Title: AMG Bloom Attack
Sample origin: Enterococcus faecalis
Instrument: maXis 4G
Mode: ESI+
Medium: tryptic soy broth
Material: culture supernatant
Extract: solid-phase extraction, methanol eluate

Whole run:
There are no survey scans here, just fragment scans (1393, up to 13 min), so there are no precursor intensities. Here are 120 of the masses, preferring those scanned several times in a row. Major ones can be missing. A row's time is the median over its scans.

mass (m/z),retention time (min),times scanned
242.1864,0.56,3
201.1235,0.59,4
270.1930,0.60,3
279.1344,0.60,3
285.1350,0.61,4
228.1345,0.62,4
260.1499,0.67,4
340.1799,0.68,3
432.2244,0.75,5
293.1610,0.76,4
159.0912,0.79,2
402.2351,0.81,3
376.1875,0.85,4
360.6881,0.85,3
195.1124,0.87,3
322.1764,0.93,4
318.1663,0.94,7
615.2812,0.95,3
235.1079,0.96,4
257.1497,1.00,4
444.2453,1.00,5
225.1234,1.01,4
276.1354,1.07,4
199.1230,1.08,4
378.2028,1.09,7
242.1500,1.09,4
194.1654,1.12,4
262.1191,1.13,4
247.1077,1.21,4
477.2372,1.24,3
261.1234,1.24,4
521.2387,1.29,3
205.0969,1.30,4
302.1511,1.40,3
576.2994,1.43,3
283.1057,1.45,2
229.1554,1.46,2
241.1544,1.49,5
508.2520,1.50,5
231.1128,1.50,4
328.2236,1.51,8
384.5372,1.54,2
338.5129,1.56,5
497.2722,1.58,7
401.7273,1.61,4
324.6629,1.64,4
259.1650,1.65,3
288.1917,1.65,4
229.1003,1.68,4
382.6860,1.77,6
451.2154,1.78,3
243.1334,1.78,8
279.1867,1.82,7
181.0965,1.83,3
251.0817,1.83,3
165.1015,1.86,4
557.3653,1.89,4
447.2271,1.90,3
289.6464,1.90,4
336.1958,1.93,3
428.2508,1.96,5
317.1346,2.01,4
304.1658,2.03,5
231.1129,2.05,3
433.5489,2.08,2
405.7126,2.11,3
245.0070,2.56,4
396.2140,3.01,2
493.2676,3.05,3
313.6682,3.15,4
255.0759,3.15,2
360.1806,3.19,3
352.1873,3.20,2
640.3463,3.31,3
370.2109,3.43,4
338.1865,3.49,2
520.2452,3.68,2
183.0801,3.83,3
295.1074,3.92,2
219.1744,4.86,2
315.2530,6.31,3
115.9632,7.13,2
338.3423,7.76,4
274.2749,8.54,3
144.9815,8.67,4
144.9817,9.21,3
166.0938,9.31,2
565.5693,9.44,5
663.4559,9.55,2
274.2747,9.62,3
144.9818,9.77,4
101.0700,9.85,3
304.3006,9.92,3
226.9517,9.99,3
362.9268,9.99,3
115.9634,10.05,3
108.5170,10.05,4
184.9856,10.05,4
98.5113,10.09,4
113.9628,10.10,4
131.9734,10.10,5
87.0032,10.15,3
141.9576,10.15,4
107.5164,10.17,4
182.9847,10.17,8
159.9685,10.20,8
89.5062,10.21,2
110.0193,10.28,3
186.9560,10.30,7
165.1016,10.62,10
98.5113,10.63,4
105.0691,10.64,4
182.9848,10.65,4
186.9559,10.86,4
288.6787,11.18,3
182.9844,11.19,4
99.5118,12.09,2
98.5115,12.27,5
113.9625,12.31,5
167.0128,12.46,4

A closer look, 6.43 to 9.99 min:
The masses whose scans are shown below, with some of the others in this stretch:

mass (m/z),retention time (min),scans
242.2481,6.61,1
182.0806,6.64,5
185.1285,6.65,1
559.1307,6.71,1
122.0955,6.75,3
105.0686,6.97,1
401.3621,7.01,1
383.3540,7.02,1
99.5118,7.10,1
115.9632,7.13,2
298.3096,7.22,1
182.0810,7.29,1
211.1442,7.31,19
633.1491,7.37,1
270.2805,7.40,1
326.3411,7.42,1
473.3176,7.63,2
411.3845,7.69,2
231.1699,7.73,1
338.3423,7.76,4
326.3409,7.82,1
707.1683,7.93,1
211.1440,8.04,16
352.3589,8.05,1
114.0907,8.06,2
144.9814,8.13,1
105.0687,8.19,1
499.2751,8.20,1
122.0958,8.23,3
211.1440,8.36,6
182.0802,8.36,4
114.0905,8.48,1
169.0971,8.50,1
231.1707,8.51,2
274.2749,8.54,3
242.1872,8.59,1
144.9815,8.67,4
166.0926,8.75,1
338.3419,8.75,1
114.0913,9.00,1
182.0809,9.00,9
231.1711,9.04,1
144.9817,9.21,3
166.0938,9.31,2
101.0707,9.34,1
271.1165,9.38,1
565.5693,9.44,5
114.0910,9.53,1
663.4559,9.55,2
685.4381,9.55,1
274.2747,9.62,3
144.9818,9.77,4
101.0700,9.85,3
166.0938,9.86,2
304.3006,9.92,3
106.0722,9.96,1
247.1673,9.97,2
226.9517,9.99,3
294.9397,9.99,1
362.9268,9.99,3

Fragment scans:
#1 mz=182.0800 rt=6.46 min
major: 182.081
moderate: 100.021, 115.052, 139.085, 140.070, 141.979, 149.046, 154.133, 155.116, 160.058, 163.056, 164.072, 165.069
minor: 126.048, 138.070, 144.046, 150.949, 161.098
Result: Ion formula probably C9H12NO3+. A better scan would help confirm this.

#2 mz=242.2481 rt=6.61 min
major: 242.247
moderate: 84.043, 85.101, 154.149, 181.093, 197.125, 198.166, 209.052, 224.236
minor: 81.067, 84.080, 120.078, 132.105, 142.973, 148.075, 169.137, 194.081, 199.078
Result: Ion formula probably C15H32NO+.

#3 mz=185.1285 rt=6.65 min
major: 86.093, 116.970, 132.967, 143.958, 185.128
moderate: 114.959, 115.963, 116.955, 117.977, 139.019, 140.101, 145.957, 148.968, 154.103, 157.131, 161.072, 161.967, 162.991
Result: Ion formula probably C9H17N2O2+. A better scan would help confirm this. Some main peaks are unassigned, so the spectrum may be mixed.

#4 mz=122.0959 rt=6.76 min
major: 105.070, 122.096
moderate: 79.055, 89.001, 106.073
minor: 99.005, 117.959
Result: The ion is C8H12N+. Estimated probability 0.98. Class: Benzene and substituted derivatives. A better scan would help confirm this.
Fragment ions: 79.055 = C6H7+ (loss of C2H5N); 105.070 = C8H9+ (loss of NH3); 122.096 = C8H12N+ (precursor)

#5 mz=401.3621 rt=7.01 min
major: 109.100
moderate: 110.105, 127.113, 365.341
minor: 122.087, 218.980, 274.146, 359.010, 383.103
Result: Ion formula probably C24H49O4+. Another ion of the same compound would help confirm this. Estimated probability 0.88.
Fragment ions: 109.100 = C8H13+; 127.113 = C8H15O+; 365.341 = C24H45O2+ (loss of 2 H2O)

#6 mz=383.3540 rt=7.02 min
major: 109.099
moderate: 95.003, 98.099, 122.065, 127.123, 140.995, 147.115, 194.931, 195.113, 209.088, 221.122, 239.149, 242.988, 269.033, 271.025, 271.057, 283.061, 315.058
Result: The ion is C24H47O3+. A better scan would help confirm this. Some main peaks are unassigned, so the spectrum may be mixed.

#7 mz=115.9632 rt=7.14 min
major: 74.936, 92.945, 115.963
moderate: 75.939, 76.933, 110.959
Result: Likely inorganic or metal-containing ion. Estimated probability 0.80.

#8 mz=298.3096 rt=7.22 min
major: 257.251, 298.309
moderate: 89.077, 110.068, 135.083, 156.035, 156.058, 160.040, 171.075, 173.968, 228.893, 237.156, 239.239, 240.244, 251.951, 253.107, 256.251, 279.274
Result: Ion formula probably C19H40NO+. A better scan would help confirm this.

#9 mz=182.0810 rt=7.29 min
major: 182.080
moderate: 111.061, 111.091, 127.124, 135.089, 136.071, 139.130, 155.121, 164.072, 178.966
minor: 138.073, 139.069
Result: Ion formula probably C9H12NO3+. A better scan would help confirm this.

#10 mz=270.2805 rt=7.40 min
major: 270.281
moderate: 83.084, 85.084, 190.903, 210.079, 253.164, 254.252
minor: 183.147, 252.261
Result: Ion formula probably C17H36NO+. A better scan would help confirm this.

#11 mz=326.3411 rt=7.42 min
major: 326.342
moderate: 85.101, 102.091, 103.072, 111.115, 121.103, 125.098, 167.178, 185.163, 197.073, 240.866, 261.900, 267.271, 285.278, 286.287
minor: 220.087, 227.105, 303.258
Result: Ion formula probably C21H44NO+.

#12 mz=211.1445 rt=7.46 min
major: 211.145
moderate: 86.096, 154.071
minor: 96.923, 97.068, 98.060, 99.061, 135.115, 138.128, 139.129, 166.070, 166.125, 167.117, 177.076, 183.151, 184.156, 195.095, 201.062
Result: The ion is C11H19N2O2+.

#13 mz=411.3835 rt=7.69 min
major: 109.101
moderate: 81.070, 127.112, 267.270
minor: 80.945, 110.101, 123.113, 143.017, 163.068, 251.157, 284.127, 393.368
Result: Ion C26H51O3+, likely [M+H]+ of C26H50O3; structure open. A better scan would help confirm this. Estimated probability 0.76.
Fragment ions: 81.070 = C6H9+; 109.101 = C8H13+; 127.112 = C8H15O+; 267.270 = C18H35O+ (loss of C8H16O2); 393.368 = C26H49O2+ (loss of H2O)
Chance of each structure for C26H50O3 [M+H]+: 4-(oxolan-2-yl)butan-2-yl octadecanoate, CCCCCCCCCCCCCCCCCC(=O)OC(C)CCC1CCCO1: 0.24; octyl (Z,12R)-12-hydroxyoctadec-9-enoate, CCCCCCCCOC(=O)CCCCCCCC=CCC(O)CCCCCC: 0.09; other: 0.67

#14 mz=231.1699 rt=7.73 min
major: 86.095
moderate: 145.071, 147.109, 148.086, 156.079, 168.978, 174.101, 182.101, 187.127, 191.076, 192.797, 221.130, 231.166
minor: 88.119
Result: Likely ValylIsoleucine, CCC(C)C(NC(=O)C(N)C(C)C)C(=O)O or a close isomer (C11H22N2O3, [M+H]+). Estimated probability 0.72. Class: Carboxylic acids and derivatives. A better scan would help confirm this.
Fragment ions: 86.095 = C5H12N+ (loss of C6H11NO3)

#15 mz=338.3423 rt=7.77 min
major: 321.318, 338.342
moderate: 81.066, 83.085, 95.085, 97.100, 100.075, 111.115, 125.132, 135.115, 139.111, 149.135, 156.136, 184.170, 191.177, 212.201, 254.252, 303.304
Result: The ion is C22H44NO+. Estimated probability 0.91.
Fragment ions: 83.085 = C6H11+; 95.085 = C7H11+; 97.100 = C7H13+; 100.075 = C5H10NO+; 125.132 = C9H17+; 135.115 = C10H15+; 139.111 = C9H15O+ (loss of C13H29N); 184.170 = C11H22NO+ (loss of C11H22); 212.201 = C13H26NO+ (loss of C9H18); 303.304 = C22H39+ (loss of H2O + NH3); 338.342 = C22H44NO+ (precursor)

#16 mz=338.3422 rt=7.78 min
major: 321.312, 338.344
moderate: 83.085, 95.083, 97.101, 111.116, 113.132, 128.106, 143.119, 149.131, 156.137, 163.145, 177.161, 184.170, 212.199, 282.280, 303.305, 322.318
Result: Tentatively the lipid FA 22:1 amide (C22H43NO, [M+H]+). Estimated probability 0.65.
Fragment ions: 83.085 = C6H11+; 97.101 = C7H13+; 111.116 = C8H15+; 113.132 = C8H17+; 128.106 = C7H14NO+; 149.131 = C11H17+; 156.137 = C9H18NO+ (loss of C13H26); 184.170 = C11H22NO+ (loss of C11H22); 212.199 = C13H26NO+ (loss of C9H18); 282.280 = C18H36NO+ (loss of C4H8); 303.305 = C22H39+ (loss of H2O + NH3); 321.312 = C22H41O+ (loss of NH3); 338.344 = C22H44NO+ (precursor)

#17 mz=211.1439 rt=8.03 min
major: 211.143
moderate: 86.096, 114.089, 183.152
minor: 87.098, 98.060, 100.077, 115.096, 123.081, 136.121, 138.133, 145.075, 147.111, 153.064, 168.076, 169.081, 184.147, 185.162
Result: The ion is C11H19N2O2+.

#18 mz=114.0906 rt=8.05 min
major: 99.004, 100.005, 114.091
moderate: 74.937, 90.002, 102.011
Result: Ion formula probably C6H12NO+. A better scan would help confirm this.

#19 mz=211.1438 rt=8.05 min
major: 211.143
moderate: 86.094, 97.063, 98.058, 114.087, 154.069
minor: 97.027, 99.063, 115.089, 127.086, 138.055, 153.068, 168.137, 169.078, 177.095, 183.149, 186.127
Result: The ion is C11H19N2O2+.

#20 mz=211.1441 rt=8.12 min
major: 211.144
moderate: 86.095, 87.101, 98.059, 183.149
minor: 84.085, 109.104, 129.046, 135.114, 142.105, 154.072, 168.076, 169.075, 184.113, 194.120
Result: Ion C11H19N2O2+, likely [M+H]+ of C11H18N2O2; structure open. Estimated probability 0.87. Class: Carboxylic acids and derivatives.
Fragment ions: 86.095 = C5H12N+ (loss of C6H7NO2); 98.059 = C5H8NO+ (loss of C6H11NO); 183.149 = C10H19N2O+ (loss of CO); 211.144 = C11H19N2O2+ (precursor)
Chance of each structure for C11H18N2O2 [M+H]+: Cyclo(proline-leucine), CC(C)CC1NC(=O)C2CCCN2C1=O: 0.23; CCCCC1NC(=O)C2CCCN2C1=O: 0.03; other: 0.74

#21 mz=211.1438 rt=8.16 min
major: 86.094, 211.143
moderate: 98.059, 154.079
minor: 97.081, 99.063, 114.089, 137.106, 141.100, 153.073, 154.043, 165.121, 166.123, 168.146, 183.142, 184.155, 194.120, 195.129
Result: The ion is C11H19N2O2+. A better scan would help confirm this.

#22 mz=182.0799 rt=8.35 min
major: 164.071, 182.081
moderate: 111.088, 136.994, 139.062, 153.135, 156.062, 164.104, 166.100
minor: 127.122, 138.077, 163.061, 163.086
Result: The ion is C9H12NO3+. A better scan would help confirm this.

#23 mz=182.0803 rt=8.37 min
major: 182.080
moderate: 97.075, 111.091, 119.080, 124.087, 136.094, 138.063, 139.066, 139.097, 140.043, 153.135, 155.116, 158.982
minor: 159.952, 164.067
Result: Ion formula probably C9H12NO3+. A better scan would help confirm this.

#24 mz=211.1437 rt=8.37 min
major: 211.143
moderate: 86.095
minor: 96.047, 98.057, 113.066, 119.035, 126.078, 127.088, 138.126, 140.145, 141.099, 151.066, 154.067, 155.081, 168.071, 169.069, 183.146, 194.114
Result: The ion is C11H19N2O2+.

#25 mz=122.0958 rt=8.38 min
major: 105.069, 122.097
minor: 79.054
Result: The ion is C8H12N+. Estimated probability 0.93. Class: Benzene and substituted derivatives. A better scan would help confirm this.
Fragment ions: 105.069 = C8H9+ (loss of NH3); 122.097 = C8H12N+ (precursor)

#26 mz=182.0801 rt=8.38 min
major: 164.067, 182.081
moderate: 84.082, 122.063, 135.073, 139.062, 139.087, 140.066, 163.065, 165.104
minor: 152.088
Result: Ion formula probably C9H12NO3+. A better scan would help confirm this.

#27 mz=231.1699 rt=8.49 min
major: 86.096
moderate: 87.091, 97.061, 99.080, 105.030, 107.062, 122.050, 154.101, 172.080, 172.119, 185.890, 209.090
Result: Tentatively H-Ile-Val-OH, CCC(C)C(N)C(=O)NC(C(=O)O)C(C)C or a related isomer (C11H22N2O3, [M+H]+). Estimated probability 0.54. Class: Carboxylic acids and derivatives. A better scan would help confirm this.
Fragment ions: 86.096 = C5H12N+ (loss of C6H11NO3); 87.091 = C4H11N2+ (loss of C7H12O3); 99.080 = C6H11O+ (loss of C5H12N2O2); 105.030 = C2H5N2O3+ (loss of C9H18)
Chance of each structure for C11H22N2O3 [M+H]+: H-Ile-Val-OH, CCC(C)C(N)C(=O)NC(C(=O)O)C(C)C: 0.47; Leucylvaline, CC(C)CC(N)C(=O)NC(C(=O)O)C(C)C: 0.06; other: 0.47

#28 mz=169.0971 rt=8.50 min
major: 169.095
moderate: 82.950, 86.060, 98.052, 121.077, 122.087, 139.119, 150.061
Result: Ion formula probably C8H13N2O2+. A better scan would help confirm this.

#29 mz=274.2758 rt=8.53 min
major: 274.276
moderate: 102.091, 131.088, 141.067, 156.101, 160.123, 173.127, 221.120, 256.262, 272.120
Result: The ion is C16H36NO2+. A better scan would help confirm this.

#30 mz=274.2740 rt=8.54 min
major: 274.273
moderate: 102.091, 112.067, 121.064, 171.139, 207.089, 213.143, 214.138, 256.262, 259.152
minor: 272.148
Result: Ion formula probably C16H36NO2+.

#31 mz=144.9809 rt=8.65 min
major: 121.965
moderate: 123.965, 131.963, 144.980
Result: Likely inorganic or metal-containing ion. A better scan would help confirm this. Estimated probability 0.78.

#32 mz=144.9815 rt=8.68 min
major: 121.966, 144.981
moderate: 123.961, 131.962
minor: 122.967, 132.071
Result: Likely inorganic or metal-containing ion. Estimated probability 0.80.

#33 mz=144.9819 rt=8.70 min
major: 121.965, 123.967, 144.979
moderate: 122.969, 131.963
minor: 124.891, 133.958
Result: Likely inorganic or metal-containing ion. Estimated probability 0.80.

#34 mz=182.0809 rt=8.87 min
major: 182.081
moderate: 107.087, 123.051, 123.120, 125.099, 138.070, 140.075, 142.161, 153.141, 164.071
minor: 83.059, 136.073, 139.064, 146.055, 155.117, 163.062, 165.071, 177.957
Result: Ion formula probably C9H12NO3+.

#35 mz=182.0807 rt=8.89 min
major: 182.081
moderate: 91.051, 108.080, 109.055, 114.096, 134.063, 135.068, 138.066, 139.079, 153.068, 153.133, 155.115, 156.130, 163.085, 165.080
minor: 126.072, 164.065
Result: Ion formula probably C9H12NO3+. A better scan would help confirm this.

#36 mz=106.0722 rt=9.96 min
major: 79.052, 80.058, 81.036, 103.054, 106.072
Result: Ion formula probably C8H9+. The selected precursor is its M+1 isotope peak.

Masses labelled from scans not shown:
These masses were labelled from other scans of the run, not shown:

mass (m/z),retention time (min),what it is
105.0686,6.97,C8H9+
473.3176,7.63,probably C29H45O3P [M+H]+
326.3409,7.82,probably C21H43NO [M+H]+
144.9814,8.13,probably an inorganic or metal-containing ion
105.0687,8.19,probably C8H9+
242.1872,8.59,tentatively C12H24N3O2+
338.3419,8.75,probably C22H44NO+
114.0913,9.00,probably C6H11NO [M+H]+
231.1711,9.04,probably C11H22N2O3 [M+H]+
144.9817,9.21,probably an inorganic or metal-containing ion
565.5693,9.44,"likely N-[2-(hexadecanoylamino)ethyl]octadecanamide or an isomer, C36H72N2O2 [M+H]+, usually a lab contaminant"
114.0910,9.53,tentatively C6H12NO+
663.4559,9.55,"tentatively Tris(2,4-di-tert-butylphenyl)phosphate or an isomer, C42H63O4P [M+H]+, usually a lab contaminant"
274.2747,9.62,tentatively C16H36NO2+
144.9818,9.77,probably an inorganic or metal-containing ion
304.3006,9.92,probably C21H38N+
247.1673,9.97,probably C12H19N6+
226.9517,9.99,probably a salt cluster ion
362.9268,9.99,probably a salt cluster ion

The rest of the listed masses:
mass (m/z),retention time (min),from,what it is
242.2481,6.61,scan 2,tentatively C15H32NO+
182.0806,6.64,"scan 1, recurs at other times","tentatively C9H12NO3+ (perhaps background, or a peak's tail)"
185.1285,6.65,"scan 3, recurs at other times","tentatively C9H17N2O2+ (the spectrum may be mixed) (perhaps background, or a peak's tail)"
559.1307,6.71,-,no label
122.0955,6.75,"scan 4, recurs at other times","probably C8H12N+ (perhaps background, or a peak's tail)"
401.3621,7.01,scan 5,tentatively C24H49O4+
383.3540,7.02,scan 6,probably C24H47O3+ (the spectrum may be mixed)
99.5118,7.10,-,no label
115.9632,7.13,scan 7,probably an inorganic or metal-containing ion
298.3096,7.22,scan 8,tentatively C19H40NO+
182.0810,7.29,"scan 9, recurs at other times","tentatively C9H12NO3+ (perhaps background, or a peak's tail)"
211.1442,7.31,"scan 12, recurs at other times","probably C11H19N2O2+ (perhaps background, or a peak's tail)"
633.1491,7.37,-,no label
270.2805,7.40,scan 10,tentatively C17H36NO+
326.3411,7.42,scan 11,tentatively C21H44NO+
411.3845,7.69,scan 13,probably C26H50O3 [M+H]+
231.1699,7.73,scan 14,"likely ValylIsoleucine or an isomer, C11H22N2O3 [M+H]+"
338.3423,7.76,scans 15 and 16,"tentatively FA 22:1 amide, C22H43NO [M+H]+, usually a lab contaminant"
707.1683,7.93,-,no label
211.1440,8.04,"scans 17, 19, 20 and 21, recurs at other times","probably C11H18N2O2 [M+H]+ (perhaps background, or a peak's tail)"
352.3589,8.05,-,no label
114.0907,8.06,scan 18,tentatively C6H12NO+
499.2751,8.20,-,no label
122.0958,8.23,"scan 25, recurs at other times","probably C8H12N+ (perhaps background, or a peak's tail)"
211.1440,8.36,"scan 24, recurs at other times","probably C11H19N2O2+ (perhaps background, or a peak's tail)"
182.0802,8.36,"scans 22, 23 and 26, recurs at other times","probably C9H12NO3+ (perhaps background, or a peak's tail)"
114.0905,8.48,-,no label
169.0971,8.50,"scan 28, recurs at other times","tentatively C8H13N2O2+ (perhaps background, or a peak's tail)"
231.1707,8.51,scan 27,"tentatively H-Ile-Val-OH or an isomer, C11H22N2O3 [M+H]+"
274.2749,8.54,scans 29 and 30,probably C16H36NO2+
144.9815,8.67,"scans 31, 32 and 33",probably an inorganic or metal-containing ion
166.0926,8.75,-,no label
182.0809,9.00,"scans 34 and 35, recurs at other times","tentatively C9H12NO3+ (perhaps background, or a peak's tail)"
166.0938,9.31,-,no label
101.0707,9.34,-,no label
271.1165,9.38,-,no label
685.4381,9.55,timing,"probably [M+Na]+ of the molecule that gives 663.4559 (tentatively Tris(2,4-di-tert-butylphenyl)phosphate or an isomer), usually a lab contaminant"
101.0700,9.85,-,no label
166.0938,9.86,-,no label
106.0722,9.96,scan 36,perhaps an isotope peak of C8H9+
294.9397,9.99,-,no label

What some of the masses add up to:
- At 9.55 min, 2 masses probably come from one molecule, tentatively Tris(2,4-di-tert-butylphenyl)phosphate or an isomer (C42H63O4P), usually a lab contaminant: 663.4559 [M+H]+ and 685.4381 [M+Na]+.